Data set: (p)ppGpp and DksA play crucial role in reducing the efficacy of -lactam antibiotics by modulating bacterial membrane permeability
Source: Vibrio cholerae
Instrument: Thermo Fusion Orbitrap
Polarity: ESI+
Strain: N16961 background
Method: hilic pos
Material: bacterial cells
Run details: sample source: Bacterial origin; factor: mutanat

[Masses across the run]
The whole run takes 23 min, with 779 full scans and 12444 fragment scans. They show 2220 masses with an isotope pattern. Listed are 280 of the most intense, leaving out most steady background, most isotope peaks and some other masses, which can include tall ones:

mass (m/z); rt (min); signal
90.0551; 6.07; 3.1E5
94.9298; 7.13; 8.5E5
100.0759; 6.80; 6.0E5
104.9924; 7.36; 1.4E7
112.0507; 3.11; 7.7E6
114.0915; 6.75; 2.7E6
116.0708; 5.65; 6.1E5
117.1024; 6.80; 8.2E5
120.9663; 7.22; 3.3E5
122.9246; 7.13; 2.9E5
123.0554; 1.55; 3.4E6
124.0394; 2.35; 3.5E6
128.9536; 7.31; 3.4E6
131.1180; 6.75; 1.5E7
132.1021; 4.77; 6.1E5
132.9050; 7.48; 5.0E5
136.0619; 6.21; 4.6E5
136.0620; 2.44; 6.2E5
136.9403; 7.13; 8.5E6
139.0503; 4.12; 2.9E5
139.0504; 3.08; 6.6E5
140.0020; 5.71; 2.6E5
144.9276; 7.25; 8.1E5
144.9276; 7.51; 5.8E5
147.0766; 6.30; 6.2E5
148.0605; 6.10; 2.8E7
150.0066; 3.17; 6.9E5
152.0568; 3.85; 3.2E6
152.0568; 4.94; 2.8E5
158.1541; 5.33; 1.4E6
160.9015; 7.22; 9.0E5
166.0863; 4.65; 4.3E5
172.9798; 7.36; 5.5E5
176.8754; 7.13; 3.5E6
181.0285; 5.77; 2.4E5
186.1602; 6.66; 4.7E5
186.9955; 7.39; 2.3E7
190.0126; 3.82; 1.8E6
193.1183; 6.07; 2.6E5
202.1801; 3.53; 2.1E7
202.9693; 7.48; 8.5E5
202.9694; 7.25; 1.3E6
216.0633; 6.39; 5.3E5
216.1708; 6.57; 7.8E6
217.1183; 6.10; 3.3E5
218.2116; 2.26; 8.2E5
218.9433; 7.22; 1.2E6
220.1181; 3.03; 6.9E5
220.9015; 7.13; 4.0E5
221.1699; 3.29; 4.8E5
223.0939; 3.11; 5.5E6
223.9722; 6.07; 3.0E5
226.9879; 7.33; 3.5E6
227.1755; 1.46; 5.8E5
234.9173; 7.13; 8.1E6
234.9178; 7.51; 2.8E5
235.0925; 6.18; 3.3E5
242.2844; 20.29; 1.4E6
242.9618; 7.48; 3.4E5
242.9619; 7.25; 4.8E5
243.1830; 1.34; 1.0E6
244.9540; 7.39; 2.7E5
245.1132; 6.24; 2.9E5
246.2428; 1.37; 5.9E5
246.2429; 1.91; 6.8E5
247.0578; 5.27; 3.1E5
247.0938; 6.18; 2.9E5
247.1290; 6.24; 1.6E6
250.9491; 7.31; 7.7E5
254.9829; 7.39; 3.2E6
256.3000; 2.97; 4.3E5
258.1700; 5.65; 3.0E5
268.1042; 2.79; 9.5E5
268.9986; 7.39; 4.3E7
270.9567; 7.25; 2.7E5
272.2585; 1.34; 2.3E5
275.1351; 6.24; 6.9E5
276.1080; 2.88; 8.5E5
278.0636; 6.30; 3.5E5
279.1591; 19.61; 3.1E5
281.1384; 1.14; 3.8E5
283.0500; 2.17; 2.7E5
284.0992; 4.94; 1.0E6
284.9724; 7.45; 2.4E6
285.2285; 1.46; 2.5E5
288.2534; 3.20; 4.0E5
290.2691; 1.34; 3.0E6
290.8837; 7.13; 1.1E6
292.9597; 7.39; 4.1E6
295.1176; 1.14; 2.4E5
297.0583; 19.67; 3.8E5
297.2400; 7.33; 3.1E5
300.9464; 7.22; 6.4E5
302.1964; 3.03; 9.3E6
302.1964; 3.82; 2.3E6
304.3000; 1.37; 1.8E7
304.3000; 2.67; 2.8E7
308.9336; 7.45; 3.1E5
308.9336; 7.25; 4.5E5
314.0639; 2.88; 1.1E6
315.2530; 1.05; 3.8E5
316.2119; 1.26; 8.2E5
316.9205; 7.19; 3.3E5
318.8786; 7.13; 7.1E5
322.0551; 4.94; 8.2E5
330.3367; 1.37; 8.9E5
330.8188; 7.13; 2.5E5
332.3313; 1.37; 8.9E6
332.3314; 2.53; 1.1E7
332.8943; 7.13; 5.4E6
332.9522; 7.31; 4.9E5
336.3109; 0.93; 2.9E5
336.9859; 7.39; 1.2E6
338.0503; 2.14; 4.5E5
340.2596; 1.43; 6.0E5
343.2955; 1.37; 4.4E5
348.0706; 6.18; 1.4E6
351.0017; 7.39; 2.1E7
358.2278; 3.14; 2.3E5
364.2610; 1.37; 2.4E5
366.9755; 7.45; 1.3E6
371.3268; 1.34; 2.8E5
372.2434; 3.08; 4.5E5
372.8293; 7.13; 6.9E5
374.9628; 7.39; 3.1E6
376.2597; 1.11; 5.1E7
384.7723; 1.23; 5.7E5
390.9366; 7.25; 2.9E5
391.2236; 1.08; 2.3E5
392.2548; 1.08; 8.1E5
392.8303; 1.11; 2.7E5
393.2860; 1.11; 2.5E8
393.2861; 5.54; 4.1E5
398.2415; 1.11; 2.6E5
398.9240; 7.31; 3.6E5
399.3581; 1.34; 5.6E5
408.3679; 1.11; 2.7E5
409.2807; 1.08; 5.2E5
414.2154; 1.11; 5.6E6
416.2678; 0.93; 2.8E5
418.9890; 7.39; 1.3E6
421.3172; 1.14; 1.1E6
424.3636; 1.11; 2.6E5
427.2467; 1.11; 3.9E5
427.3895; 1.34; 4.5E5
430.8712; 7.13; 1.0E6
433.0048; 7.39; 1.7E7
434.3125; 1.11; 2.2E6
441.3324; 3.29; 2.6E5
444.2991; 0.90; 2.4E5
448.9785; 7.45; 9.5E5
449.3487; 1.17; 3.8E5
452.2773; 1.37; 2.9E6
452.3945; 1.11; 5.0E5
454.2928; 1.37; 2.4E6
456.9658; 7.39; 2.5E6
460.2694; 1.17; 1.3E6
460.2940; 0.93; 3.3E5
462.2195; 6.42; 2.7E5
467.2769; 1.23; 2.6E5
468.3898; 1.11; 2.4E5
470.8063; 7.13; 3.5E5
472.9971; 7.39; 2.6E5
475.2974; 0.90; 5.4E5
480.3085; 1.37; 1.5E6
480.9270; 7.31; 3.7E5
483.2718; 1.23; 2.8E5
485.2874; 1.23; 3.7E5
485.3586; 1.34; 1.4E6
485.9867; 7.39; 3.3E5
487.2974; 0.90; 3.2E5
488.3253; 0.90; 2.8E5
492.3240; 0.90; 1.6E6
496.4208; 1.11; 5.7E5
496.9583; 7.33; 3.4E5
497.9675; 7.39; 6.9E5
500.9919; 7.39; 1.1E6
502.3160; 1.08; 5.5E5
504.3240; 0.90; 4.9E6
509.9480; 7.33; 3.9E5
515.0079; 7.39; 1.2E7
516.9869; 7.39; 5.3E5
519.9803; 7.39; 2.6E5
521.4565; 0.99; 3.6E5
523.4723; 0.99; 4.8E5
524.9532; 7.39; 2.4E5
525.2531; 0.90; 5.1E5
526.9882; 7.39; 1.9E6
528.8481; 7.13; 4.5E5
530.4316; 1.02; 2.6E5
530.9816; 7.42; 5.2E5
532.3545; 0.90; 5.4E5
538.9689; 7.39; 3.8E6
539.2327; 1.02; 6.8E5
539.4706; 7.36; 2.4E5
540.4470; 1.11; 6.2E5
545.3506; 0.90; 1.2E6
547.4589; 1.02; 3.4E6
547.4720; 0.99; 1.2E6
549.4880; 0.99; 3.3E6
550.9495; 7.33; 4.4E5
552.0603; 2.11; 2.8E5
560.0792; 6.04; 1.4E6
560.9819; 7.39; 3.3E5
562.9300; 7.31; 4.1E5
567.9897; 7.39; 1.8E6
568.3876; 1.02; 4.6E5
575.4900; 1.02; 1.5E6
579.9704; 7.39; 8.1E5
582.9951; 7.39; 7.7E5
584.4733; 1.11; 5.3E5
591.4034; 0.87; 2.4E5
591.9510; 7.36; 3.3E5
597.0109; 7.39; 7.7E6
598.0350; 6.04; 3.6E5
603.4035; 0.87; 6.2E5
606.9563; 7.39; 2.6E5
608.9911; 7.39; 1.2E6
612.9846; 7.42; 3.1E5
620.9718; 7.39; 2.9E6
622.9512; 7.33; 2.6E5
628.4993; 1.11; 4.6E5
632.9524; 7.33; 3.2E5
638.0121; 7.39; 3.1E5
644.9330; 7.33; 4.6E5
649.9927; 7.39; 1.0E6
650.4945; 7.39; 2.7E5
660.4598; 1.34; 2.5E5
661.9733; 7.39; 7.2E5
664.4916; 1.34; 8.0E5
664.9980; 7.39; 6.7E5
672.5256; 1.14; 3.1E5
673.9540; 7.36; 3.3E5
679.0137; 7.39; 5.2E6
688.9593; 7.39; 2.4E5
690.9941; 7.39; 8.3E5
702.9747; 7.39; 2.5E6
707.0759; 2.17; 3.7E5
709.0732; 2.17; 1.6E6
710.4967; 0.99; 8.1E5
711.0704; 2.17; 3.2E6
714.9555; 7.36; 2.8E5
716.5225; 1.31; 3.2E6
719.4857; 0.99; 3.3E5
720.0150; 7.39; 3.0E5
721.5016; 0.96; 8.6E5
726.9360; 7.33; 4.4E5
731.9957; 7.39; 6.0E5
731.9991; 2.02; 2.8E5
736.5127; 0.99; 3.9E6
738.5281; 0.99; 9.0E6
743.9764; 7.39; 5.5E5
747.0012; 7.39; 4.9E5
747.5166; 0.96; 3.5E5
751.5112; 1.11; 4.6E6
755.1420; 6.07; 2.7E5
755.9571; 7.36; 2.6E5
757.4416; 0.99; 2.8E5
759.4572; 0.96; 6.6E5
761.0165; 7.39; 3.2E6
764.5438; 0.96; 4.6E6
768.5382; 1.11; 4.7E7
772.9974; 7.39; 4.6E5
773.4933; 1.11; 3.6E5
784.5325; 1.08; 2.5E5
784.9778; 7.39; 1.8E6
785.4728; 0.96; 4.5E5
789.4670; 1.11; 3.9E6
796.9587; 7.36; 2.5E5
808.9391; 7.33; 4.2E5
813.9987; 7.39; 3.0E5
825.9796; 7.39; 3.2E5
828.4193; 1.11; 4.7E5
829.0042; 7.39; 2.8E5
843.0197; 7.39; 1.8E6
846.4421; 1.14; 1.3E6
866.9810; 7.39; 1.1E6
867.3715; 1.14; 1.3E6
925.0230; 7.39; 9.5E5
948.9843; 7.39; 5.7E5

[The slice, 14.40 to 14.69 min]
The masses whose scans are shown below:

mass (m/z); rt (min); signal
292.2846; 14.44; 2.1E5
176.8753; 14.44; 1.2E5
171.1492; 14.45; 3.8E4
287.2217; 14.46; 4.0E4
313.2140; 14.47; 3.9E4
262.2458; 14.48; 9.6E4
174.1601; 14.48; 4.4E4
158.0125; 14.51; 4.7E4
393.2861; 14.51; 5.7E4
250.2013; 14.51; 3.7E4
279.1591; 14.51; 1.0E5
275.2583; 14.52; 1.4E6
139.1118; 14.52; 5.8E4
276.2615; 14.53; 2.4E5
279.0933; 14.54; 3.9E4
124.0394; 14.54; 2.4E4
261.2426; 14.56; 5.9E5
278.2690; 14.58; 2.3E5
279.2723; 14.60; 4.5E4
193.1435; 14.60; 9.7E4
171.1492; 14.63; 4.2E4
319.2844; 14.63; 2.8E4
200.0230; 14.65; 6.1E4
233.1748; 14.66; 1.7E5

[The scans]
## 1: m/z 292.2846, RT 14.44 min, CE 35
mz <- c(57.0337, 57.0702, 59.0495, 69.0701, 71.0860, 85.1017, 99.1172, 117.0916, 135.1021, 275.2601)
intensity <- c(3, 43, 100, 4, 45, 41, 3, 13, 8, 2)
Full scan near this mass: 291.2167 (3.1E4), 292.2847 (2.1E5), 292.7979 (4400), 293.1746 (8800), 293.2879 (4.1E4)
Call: Ion C16H38NO3+, likely [M+NH4]+ of C16H34O3; structure open.
Peaks:
- 135.1021 C6H15O3+
- 117.0916 C6H13O2+
- 85.1017 C6H13+
- 71.0860 C5H11+
- 69.0701 C5H9+
- 59.0495 C3H7O+
- 57.0702 C4H9+

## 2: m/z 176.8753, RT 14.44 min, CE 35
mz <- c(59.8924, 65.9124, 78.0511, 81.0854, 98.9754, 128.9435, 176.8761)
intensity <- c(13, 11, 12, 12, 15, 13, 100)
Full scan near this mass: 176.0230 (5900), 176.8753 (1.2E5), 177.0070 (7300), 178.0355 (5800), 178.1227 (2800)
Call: Likely inorganic or metal-containing ion.

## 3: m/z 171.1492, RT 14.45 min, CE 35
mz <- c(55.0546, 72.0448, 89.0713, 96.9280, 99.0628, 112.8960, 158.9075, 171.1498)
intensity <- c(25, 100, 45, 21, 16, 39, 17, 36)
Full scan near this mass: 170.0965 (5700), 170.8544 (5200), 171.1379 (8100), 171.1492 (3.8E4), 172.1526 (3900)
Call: Ion C9H19N2O+, likely [M+H]+ of C9H18N2O; structure open.
Structure candidates for C9H18N2O [M+H]+, most likely first:
- 3-Cyclohexyl-1,1-dimethylurea, CN(C)C(=O)NC1CCCCC1 (25%)
- not listed (75%)
Peaks:
- 171.1498 C9H19N2O+ precursor
- 89.0713 C3H9N2O+ (loss of C6H10)
- 72.0448 C3H6NO+ (loss of C6H13N)
- 55.0546 C4H7+

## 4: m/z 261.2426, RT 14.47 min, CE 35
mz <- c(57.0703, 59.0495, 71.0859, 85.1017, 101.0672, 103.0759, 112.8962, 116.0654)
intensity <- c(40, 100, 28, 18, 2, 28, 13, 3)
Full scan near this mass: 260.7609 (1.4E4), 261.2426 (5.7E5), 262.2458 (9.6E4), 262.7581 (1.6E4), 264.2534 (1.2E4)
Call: Ion C15H33O3+, likely [M+H]+ of C15H32O3; structure open. Class: Organooxygen compounds.
Structure candidates for C15H32O3 [M+H]+, most likely first:
- 1-[2-(2-methoxyethoxy)ethoxy]decane, CCCCCCCCCCOCCOCCOC (45%)
- not listed (55%)
Peaks:
- 103.0759 C5H11O2+
- 85.1017 C6H13+
- 71.0859 C5H11+
- 59.0495 C3H7O+
- 57.0703 C4H9+

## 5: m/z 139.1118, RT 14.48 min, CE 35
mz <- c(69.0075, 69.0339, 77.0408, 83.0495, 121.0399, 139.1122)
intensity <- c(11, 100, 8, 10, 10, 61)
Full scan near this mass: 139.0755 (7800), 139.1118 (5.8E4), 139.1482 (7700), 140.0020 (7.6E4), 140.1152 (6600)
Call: Ion formula C9H15O+; adduct and structure open.
Peaks:
- 139.1122 C9H15O+ precursor
- 83.0495 C5H7O+ (loss of C4H8)
- 69.0339 C4H5O+ (loss of C5H10)

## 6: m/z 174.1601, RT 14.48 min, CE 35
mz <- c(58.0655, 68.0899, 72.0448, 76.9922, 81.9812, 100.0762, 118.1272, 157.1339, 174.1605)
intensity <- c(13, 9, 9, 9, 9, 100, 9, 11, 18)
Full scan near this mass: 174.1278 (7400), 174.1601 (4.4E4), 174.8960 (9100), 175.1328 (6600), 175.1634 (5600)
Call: Ion C8H20N3O+, likely [M+H]+ of C8H19N3O; structure open. Class: Carboxylic acids and derivatives.
Structure candidates for C8H19N3O [M+H]+, most likely first:
- N-[3-(3-aminopropylamino)propyl]acetamide, CC(=O)NCCCNCCCN (63%)
- not listed (37%)
Peaks:
- 174.1605 C8H20N3O+ precursor
- 157.1339 C8H17N2O+ (loss of NH3)
- 100.0762 C5H10NO+ (loss of C3H10N2)
- 72.0448 C3H6NO+
- 58.0655 C3H8N+

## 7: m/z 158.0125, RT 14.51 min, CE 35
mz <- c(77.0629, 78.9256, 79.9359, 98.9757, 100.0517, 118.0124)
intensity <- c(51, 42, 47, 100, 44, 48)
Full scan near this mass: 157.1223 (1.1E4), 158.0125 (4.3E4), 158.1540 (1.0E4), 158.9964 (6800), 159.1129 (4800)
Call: Likely inorganic or metal-containing ion. This scan alone may not settle the call.

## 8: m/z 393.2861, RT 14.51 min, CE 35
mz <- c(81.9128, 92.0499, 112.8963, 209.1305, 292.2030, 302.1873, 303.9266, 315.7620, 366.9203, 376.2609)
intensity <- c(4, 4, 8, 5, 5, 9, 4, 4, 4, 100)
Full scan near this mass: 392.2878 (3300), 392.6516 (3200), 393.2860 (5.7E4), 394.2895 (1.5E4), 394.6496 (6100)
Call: Tentatively CC(C)(C)C(=O)Nc1cc(NC(=O)C(C)(C)C)cc(NC(=O)C(C)(C)C)c1 or a related isomer (C21H33N3O3, [M+NH4]+). Class: Benzene and substituted derivatives.
Structure candidates for C21H33N3O3 [M+NH4]+, most likely first:
- CC(C)(C)C(=O)Nc1cc(NC(=O)C(C)(C)C)cc(NC(=O)C(C)(C)C)c1 (42%)
- not listed (58%)
Peaks:
- 376.2609 C21H34N3O3+ (loss of NH3)
- 292.2030 C16H26N3O2+
- 92.0499 C6H6N+

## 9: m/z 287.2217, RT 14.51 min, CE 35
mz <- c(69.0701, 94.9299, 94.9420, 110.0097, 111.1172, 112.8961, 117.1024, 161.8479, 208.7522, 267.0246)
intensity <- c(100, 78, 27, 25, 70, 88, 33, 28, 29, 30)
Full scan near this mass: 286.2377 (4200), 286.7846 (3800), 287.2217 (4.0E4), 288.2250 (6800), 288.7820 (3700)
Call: Ion formula C16H31O4+; adduct and structure open. This scan alone may not settle the call. Much of the strong signal is not assigned to this ion.

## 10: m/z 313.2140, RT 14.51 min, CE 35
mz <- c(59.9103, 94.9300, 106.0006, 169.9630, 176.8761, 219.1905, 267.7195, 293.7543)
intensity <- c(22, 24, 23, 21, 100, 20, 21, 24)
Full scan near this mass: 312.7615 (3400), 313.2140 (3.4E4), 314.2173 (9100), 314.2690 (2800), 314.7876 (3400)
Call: Ion formula C16H34KO3+; adduct and structure open. Another ion of the same compound would help confirm this. Much of the strong signal is not assigned to this ion.

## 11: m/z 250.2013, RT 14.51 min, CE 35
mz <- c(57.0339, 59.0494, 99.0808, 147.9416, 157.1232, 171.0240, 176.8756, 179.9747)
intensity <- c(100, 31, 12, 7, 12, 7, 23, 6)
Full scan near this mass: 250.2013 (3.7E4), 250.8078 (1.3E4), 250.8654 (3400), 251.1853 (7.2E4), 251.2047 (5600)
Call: Ion formula probably C12H28NO4+.
Structure candidates for C12H24O4 [M+NH4]+, most likely first:
- C=CCOCC(C)OCC(C)OCC(C)O (31%)
- 2-[2-(2-prop-2-enoxypropoxy)propoxy]propan-1-ol, C=CCOC(C)COC(C)COC(C)CO (5%)
- not listed (64%)
Peaks:
- 157.1232 C9H17O2+
- 99.0808 C6H11O+
- 59.0494 C3H7O+
- 57.0339 C3H5O+

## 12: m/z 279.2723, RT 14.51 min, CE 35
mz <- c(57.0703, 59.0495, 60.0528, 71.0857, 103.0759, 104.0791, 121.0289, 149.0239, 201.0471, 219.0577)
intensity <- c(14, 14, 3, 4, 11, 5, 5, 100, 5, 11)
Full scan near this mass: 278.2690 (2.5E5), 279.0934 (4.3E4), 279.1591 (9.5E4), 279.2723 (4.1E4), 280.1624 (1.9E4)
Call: Ion formula C15H36NO3+; adduct and structure open. What was isolated is the M+1 isotope of that ion. The spectrum may be mixed.

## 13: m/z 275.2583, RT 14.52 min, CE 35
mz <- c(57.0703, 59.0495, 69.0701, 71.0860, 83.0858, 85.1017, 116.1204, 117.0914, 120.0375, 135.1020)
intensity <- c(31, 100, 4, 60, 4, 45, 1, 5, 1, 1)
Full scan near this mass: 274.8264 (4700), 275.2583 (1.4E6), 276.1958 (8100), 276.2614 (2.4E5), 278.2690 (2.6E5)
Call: Ion C16H35O3+, likely [M+H]+ of C16H34O3; structure open.
Structure candidates for C16H34O3 [M+H]+, most likely first:
- 1-(1-decoxypropan-2-yloxy)propan-2-ol, CCCCCCCCCCOCC(C)OCC(C)O (11%)
- CC(C)CCCC(C)CCOCC(C)OCC(C)O (in silico) (8%)
- not listed (81%)
Peaks:
- 117.0914 C6H13O2+
- 85.1017 C6H13+
- 71.0860 C5H11+
- 59.0495 C3H7O+
- 57.0703 C4H9+

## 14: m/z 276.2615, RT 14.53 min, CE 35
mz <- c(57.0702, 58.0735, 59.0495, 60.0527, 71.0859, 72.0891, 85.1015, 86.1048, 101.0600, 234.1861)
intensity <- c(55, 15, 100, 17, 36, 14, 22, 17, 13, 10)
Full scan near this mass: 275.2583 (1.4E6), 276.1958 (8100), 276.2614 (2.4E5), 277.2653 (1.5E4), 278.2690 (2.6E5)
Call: Ion C16H35O3+, likely [M+H]+ of C16H34O3; structure open. What was isolated is the M+1 isotope of that ion.

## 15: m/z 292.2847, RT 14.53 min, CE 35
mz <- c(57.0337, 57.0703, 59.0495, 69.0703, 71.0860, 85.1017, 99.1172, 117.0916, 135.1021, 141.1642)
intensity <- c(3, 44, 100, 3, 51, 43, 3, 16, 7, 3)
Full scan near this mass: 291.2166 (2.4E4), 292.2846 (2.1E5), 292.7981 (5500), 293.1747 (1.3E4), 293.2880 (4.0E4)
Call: Ion C16H38NO3+, likely [M+NH4]+ of C16H34O3; structure open.
Peaks:
- 135.1021 C6H15O3+
- 117.0916 C6H13O2+
- 85.1017 C6H13+
- 71.0860 C5H11+
- 59.0495 C3H7O+
- 57.0703 C4H9+

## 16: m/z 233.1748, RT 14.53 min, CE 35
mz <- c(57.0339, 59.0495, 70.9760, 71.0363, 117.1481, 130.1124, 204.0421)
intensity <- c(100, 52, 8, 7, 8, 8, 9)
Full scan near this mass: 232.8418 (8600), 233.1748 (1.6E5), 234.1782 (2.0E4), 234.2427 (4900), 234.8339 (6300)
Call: Ion formula probably C12H25O4+.
Structure candidates, most likely first:
- Tetrapropylene glycol, CC(O)COC(C)COC(C)COC(C)CO as [M+H-H2O]+ (11%)
- 3-[3-(3-prop-2-enoxypropoxy)propoxy]propan-1-ol, C=CCOCCCOCCCOCCCO as [M+H]+ (3%)
- not listed (86%)
Peaks:
- 59.0495 C3H7O+
- 57.0339 C3H5O+

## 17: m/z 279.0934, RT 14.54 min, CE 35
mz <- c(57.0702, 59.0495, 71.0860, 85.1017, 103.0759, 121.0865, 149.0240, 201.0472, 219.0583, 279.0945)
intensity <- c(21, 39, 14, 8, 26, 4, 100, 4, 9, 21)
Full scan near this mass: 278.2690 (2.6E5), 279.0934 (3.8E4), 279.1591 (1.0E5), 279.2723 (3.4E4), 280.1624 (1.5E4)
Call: Ion formula probably C18H16OP+. Much of the strong signal is not assigned to this ion. The spectrum may be mixed.

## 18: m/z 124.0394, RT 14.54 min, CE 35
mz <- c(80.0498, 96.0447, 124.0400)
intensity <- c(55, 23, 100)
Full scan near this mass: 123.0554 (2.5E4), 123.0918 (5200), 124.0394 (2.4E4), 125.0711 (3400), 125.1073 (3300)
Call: Ion C6H6NO2+, likely [M+H]+ of C6H5NO2; structure open. This scan alone may not settle the call.
Structure candidates for C6H5NO2 [M+H]+, most likely first:
- nicotinic acid, O=C(O)c1cccnc1 (44%)
- Isonicotinic acid, O=C(O)c1ccncc1 (20%)
- Picolinic acid, O=C(O)c1ccccn1 (3%)
- not listed (33%)
Peaks:
- 124.0400 C6H6NO2+ precursor
- 96.0447 C5H6NO+ (loss of CO)
- 80.0498 C5H6N+ (loss of CO2)

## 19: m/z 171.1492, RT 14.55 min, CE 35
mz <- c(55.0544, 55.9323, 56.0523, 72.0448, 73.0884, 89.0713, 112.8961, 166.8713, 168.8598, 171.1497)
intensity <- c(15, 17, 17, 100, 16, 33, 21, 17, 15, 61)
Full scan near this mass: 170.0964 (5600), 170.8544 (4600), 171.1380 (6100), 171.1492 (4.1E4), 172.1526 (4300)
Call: [M+H]+ of C9H18N2O; best candidate, uncertain: 3-Cyclohexyl-1,1-dimethylurea, CN(C)C(=O)NC1CCCCC1. This scan alone may not settle the call.
Structure candidates for C9H18N2O [M+H]+, most likely first:
- 3-Cyclohexyl-1,1-dimethylurea, CN(C)C(=O)NC1CCCCC1 (54%)
- not listed (46%)
Peaks:
- 171.1497 C9H19N2O+ precursor
- 89.0713 C3H9N2O+ (loss of C6H10)
- 72.0448 C3H6NO+ (loss of C6H13N)
- 55.0544 C4H7+

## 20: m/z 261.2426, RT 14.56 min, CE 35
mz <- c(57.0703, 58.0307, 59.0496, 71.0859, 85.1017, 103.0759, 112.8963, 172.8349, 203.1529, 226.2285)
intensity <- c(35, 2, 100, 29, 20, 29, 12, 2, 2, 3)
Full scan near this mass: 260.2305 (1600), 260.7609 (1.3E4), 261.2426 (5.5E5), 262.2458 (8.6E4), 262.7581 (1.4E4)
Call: Ion C15H33O3+, likely [M+H]+ of C15H32O3; structure open. Class: Organooxygen compounds.
Structure candidates for C15H32O3 [M+H]+, most likely first:
- 1-[2-(2-methoxyethoxy)ethoxy]decane, CCCCCCCCCCOCCOCCOC (45%)
- not listed (55%)
Peaks:
- 103.0759 C5H11O2+
- 85.1017 C6H13+
- 71.0859 C5H11+
- 59.0496 C3H7O+
- 57.0703 C4H9+

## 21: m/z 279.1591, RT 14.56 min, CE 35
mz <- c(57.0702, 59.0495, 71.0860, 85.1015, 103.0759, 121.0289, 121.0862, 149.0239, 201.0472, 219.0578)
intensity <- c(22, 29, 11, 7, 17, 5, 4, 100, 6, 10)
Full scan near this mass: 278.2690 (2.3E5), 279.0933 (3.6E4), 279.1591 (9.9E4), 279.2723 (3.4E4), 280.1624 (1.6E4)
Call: Formula candidates: C16H23O4+, score 0.89. The first would be C16H22O4 as [M+H]+. Under C16H23O4+: assigned ions: 149.0239 C8H5O3+, 121.0862 C5H13O3+, 121.0289 C7H5O2+, 103.0759 C5H11O2+, 85.1015 C6H13+, 71.0860 C5H11+, 59.0495 C3H7O+, 57.0702 C4H9+.

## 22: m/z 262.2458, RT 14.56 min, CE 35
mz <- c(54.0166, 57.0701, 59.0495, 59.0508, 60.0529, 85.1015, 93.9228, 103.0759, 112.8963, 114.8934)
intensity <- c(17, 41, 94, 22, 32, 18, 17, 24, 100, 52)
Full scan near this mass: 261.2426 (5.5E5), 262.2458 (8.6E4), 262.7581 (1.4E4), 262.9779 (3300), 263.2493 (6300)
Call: Ion formula C15H33O3+; adduct and structure open. What was isolated is the M+1 isotope of that ion.

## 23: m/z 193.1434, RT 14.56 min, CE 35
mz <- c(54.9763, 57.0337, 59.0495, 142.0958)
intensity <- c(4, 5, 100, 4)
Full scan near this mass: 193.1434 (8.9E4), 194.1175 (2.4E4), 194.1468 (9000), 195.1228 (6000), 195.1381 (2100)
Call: Ion C9H21O4+, likely [M+H]+ of C9H20O4; structure open.
Peaks:
- 59.0495 C3H7O+
- 57.0337 C3H5O+

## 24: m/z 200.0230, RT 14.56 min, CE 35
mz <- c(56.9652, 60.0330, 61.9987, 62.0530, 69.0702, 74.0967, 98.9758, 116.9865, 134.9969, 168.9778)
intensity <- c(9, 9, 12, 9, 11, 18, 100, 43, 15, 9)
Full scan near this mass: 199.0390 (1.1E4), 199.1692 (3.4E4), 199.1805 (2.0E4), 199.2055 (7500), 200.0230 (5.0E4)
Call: Likely inorganic or metal-containing ion.

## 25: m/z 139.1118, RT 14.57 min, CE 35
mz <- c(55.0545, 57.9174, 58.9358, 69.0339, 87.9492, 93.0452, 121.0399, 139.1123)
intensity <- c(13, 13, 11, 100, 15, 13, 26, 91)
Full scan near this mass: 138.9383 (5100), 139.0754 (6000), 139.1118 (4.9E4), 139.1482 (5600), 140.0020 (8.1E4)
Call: Tentatively Isophorone, CC1=CC(=O)CC(C)(C)C1 or a related isomer (C9H14O, [M+H]+). This scan alone may not settle the call.
Structure candidates for C9H14O [M+H]+, most likely first:
- Isophorone, CC1=CC(=O)CC(C)(C)C1 (48%)
- 3,4,5-trimethylcyclohex-2-en-1-one, CC1=CC(=O)CC(C)C1C (6%)
- 4-ethyl-3,4-dimethylcyclopent-2-en-1-one, CCC1(C)CC(=O)C=C1C (5%)
- 5-ethyl-3-methylcyclohex-2-en-1-one, CCC1CC(=O)C=C(C)C1 (3%)
- not listed (38%)
Peaks:
- 139.1123 C9H15O+ precursor
- 69.0339 C4H5O+ (loss of C5H10)
- 55.0545 C4H7+ (loss of C5H8O)

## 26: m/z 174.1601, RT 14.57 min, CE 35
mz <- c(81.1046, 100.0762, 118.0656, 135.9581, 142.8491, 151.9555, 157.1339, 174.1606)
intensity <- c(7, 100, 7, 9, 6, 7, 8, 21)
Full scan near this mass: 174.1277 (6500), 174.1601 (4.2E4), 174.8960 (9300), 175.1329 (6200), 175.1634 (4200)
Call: [M+H]+ of C8H19N3O; best candidate, uncertain: N-[3-(3-aminopropylamino)propyl]acetamide, CC(=O)NCCCNCCCN. Class: Carboxylic acids and derivatives. This scan alone may not settle the call.
Structure candidates for C8H19N3O [M+H]+, most likely first:
- N-[3-(3-aminopropylamino)propyl]acetamide, CC(=O)NCCCNCCCN (59%)
- not listed (41%)
Peaks:
- 174.1606 C8H20N3O+ precursor
- 157.1339 C8H17N2O+ (loss of NH3)
- 100.0762 C5H10NO+ (loss of C3H10N2)

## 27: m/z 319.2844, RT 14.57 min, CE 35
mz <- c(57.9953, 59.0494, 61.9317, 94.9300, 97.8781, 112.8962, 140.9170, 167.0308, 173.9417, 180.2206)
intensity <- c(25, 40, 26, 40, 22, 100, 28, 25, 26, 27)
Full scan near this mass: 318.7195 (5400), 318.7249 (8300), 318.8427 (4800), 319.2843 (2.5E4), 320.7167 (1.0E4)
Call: Ion formula probably C18H39O4+. Another ion of the same compound would help confirm this. Much of the strong signal is not assigned to this ion.

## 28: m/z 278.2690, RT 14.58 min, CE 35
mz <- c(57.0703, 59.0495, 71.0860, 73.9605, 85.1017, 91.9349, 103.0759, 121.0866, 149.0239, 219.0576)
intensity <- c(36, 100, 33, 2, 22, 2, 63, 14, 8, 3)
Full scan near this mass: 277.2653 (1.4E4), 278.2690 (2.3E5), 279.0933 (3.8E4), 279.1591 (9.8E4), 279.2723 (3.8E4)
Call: Tentatively 1-[2-(2-methoxyethoxy)ethoxy]decane, CCCCCCCCCCOCCOCCOC or a related isomer (C15H32O3, [M+NH4]+). Class: Organooxygen compounds.
Peaks:
- 121.0866 C5H13O3+
- 103.0759 C5H11O2+
- 85.1017 C6H13+
- 71.0860 C5H11+
- 59.0495 C3H7O+
- 57.0703 C4H9+

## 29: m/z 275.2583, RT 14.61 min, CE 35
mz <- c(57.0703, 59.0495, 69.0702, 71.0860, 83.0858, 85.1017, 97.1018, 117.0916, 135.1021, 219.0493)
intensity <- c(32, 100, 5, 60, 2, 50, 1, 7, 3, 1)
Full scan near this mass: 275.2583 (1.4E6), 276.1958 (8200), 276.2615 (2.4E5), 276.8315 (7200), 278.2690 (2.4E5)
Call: Ion C16H35O3+, likely [M+H]+ of C16H34O3; structure open.
Structure candidates for C16H34O3 [M+H]+, most likely first:
- 1-(1-decoxypropan-2-yloxy)propan-2-ol, CCCCCCCCCCOCC(C)OCC(C)O (11%)
- CC(C)CCCC(C)CCOCC(C)OCC(C)O (in silico) (8%)
- not listed (81%)
Peaks:
- 117.0916 C6H13O2+
- 85.1017 C6H13+
- 71.0860 C5H11+
- 69.0702 C5H9+
- 59.0495 C3H7O+
- 57.0703 C4H9+

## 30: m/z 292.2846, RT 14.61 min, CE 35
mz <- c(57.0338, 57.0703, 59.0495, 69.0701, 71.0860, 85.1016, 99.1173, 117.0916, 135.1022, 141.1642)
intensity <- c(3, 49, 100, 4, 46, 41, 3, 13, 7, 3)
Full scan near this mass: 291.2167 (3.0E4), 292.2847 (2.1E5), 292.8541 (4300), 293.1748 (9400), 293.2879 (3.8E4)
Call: Ion C16H38NO3+, likely [M+NH4]+ of C16H34O3; structure open.
Peaks:
- 135.1022 C6H15O3+
- 117.0916 C6H13O2+
- 85.1016 C6H13+
- 71.0860 C5H11+
- 69.0701 C5H9+
- 59.0495 C3H7O+
- 57.0703 C4H9+

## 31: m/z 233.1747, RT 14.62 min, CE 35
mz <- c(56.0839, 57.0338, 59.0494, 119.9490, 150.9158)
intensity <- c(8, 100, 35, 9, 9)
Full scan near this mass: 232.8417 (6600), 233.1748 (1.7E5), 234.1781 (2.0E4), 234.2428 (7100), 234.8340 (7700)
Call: Ion formula C12H25O4+; adduct and structure open.
Structure candidates, most likely first:
- Tetrapropylene glycol, CC(O)COC(C)COC(C)COC(C)CO as [M+H-H2O]+ (4%)
- CC=COCC(C)OCC(C)OCC(C)O as [M+H]+ (4%)
- CC=COC(C)COCC(C)OCC(C)O as [M+H]+ (in silico) (4%)
- 3-[3-(3-prop-2-enoxypropoxy)propoxy]propan-1-ol, C=CCOCCCOCCCOCCCO as [M+H]+ (3%)
- not listed (85%)
Peaks:
- 59.0494 C3H7O+
- 57.0338 C3H5O+

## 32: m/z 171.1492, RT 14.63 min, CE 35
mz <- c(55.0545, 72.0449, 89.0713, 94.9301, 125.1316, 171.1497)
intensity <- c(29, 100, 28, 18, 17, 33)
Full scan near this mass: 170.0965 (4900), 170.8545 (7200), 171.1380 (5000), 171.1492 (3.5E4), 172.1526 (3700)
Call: Ion C9H19N2O+, likely [M+H]+ of C9H18N2O; structure open.
Structure candidates for C9H18N2O [M+H]+, most likely first:
- 3-Cyclohexyl-1,1-dimethylurea, CN(C)C(=O)NC1CCCCC1 (33%)
- N,N,4,4,6-pentamethyl-5,6-dihydro-1,3-oxazin-2-amine, CC1CC(C)(C)N=C(N(C)C)O1 (4%)
- not listed (63%)
Peaks:
- 171.1497 C9H19N2O+ precursor
- 89.0713 C3H9N2O+ (loss of C6H10)
- 72.0449 C3H6NO+ (loss of C6H13N)
- 55.0545 C4H7+

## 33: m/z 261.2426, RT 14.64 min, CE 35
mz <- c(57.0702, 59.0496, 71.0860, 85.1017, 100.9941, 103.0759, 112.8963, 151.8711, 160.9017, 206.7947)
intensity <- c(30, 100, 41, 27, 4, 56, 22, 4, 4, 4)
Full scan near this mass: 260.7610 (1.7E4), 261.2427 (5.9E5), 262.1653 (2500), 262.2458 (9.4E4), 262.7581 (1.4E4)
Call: Ion C15H33O3+, likely [M+H]+ of C15H32O3; structure open. Class: Organooxygen compounds.
Structure candidates for C15H32O3 [M+H]+, most likely first:
- 1-[2-(2-methoxyethoxy)ethoxy]decane, CCCCCCCCCCOCCOCCOC (45%)
- not listed (55%)
Peaks:
- 103.0759 C5H11O2+
- 85.1017 C6H13+
- 71.0860 C5H11+
- 59.0496 C3H7O+
- 57.0702 C4H9+

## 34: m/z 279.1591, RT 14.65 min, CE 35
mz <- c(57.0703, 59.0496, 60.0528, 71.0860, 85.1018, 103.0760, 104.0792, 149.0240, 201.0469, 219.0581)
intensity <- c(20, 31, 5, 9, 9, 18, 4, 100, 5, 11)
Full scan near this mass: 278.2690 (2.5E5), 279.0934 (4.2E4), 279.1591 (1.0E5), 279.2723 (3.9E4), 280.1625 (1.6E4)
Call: Ion formula C16H23O4+; adduct and structure open. Class: Benzene and substituted derivatives.
Structure candidates for C16H22O4 [M+H]+, most likely first:
- Octyl hydrogen phthalate, CCCCCCCCOC(=O)c1ccccc1C(=O)O (16%)
- Diisobutyl phthalate, CC(C)COC(=O)c1ccccc1C(=O)OCC(C)C (6%)
- Dibutyl phthalate, CCCCOC(=O)c1ccccc1C(=O)OCCCC (5%)
- not listed (73%)
Peaks:
- 149.0240 C8H5O3+
- 103.0760 C5H11O2+
- 85.1018 C6H13+
- 71.0860 C5H11+
- 59.0496 C3H7O+
- 57.0703 C4H9+

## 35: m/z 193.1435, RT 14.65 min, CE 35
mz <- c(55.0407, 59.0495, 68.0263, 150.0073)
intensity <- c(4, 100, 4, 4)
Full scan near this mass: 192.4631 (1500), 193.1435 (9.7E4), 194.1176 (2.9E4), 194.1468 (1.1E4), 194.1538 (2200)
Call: Ion formula C9H21O4+; adduct and structure open.
Peaks:
- 59.0495 C3H7O+

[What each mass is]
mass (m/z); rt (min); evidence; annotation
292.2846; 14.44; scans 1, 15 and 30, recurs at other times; probably C16H34O3 [M+NH4]+ (perhaps background, or a peak's tail)
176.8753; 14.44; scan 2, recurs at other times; probably an inorganic or metal-containing ion (perhaps background, or a peak's tail)
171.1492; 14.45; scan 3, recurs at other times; probably C9H18N2O [M+H]+ (perhaps background, or a peak's tail)
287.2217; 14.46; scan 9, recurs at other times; probably C16H31O4+ (the spectrum may be mixed) (perhaps background, or a peak's tail)
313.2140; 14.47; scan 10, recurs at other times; probably C16H34KO3+ (the spectrum may be mixed) (perhaps background, or a peak's tail)
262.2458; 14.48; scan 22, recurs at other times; perhaps an isotope peak of C15H33O3+ (perhaps background, or a peak's tail)
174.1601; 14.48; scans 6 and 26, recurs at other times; tentatively N-[3-(3-aminopropylamino)propyl]acetamide, C8H19N3O [M+H]+ (perhaps background, or a peak's tail)
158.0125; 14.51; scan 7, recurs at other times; probably an inorganic or metal-containing ion (perhaps background, or a peak's tail)
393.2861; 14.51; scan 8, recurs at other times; tentatively CC(C)(C)C(=O)Nc1cc(NC(=O)C(C)(C)C)cc(NC(=O)C(C)(C)C)c1 or an isomer, C21H33N3O3 [M+NH4]+, usually a lab contaminant (perhaps background, or a peak's tail)
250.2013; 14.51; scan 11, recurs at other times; tentatively C12H28NO4+ (perhaps background, or a peak's tail)
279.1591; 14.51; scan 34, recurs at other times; C16H23O4+ (perhaps background, or a peak's tail)
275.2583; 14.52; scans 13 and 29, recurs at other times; probably C16H34O3 [M+H]+ (perhaps background, or a peak's tail)
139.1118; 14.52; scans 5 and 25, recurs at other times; tentatively Isophorone or an isomer, C9H14O [M+H]+ (perhaps background, or a peak's tail)
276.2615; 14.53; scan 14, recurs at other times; perhaps an isotope peak of C16H35O3+ (perhaps background, or a peak's tail)
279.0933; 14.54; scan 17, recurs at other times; tentatively C18H16OP+ (the spectrum may be mixed) (perhaps background, or a peak's tail)
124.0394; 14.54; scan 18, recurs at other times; probably C6H5NO2 [M+H]+ (perhaps background, or a peak's tail)
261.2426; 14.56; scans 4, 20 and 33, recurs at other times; probably C15H32O3 [M+H]+ (perhaps background, or a peak's tail)
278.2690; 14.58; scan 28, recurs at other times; tentatively 1-[2-(2-methoxyethoxy)ethoxy]decane or an isomer, C15H32O3 [M+NH4]+, usually a lab contaminant (perhaps background, or a peak's tail)
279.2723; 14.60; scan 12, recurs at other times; perhaps an isotope peak of C15H36NO3+ (perhaps background, or a peak's tail)
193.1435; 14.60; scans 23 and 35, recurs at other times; probably C9H20O4 [M+H]+ (perhaps background, or a peak's tail)
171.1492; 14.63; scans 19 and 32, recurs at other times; tentatively 3-Cyclohexyl-1,1-dimethylurea, C9H18N2O [M+H]+ (perhaps background, or a peak's tail)
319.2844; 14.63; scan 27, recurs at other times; tentatively C18H39O4+ (the spectrum may be mixed) (perhaps background, or a peak's tail)
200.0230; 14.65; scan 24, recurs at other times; probably an inorganic or metal-containing ion (perhaps background, or a peak's tail)
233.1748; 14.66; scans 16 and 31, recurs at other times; tentatively C12H25O4+ (perhaps background, or a peak's tail)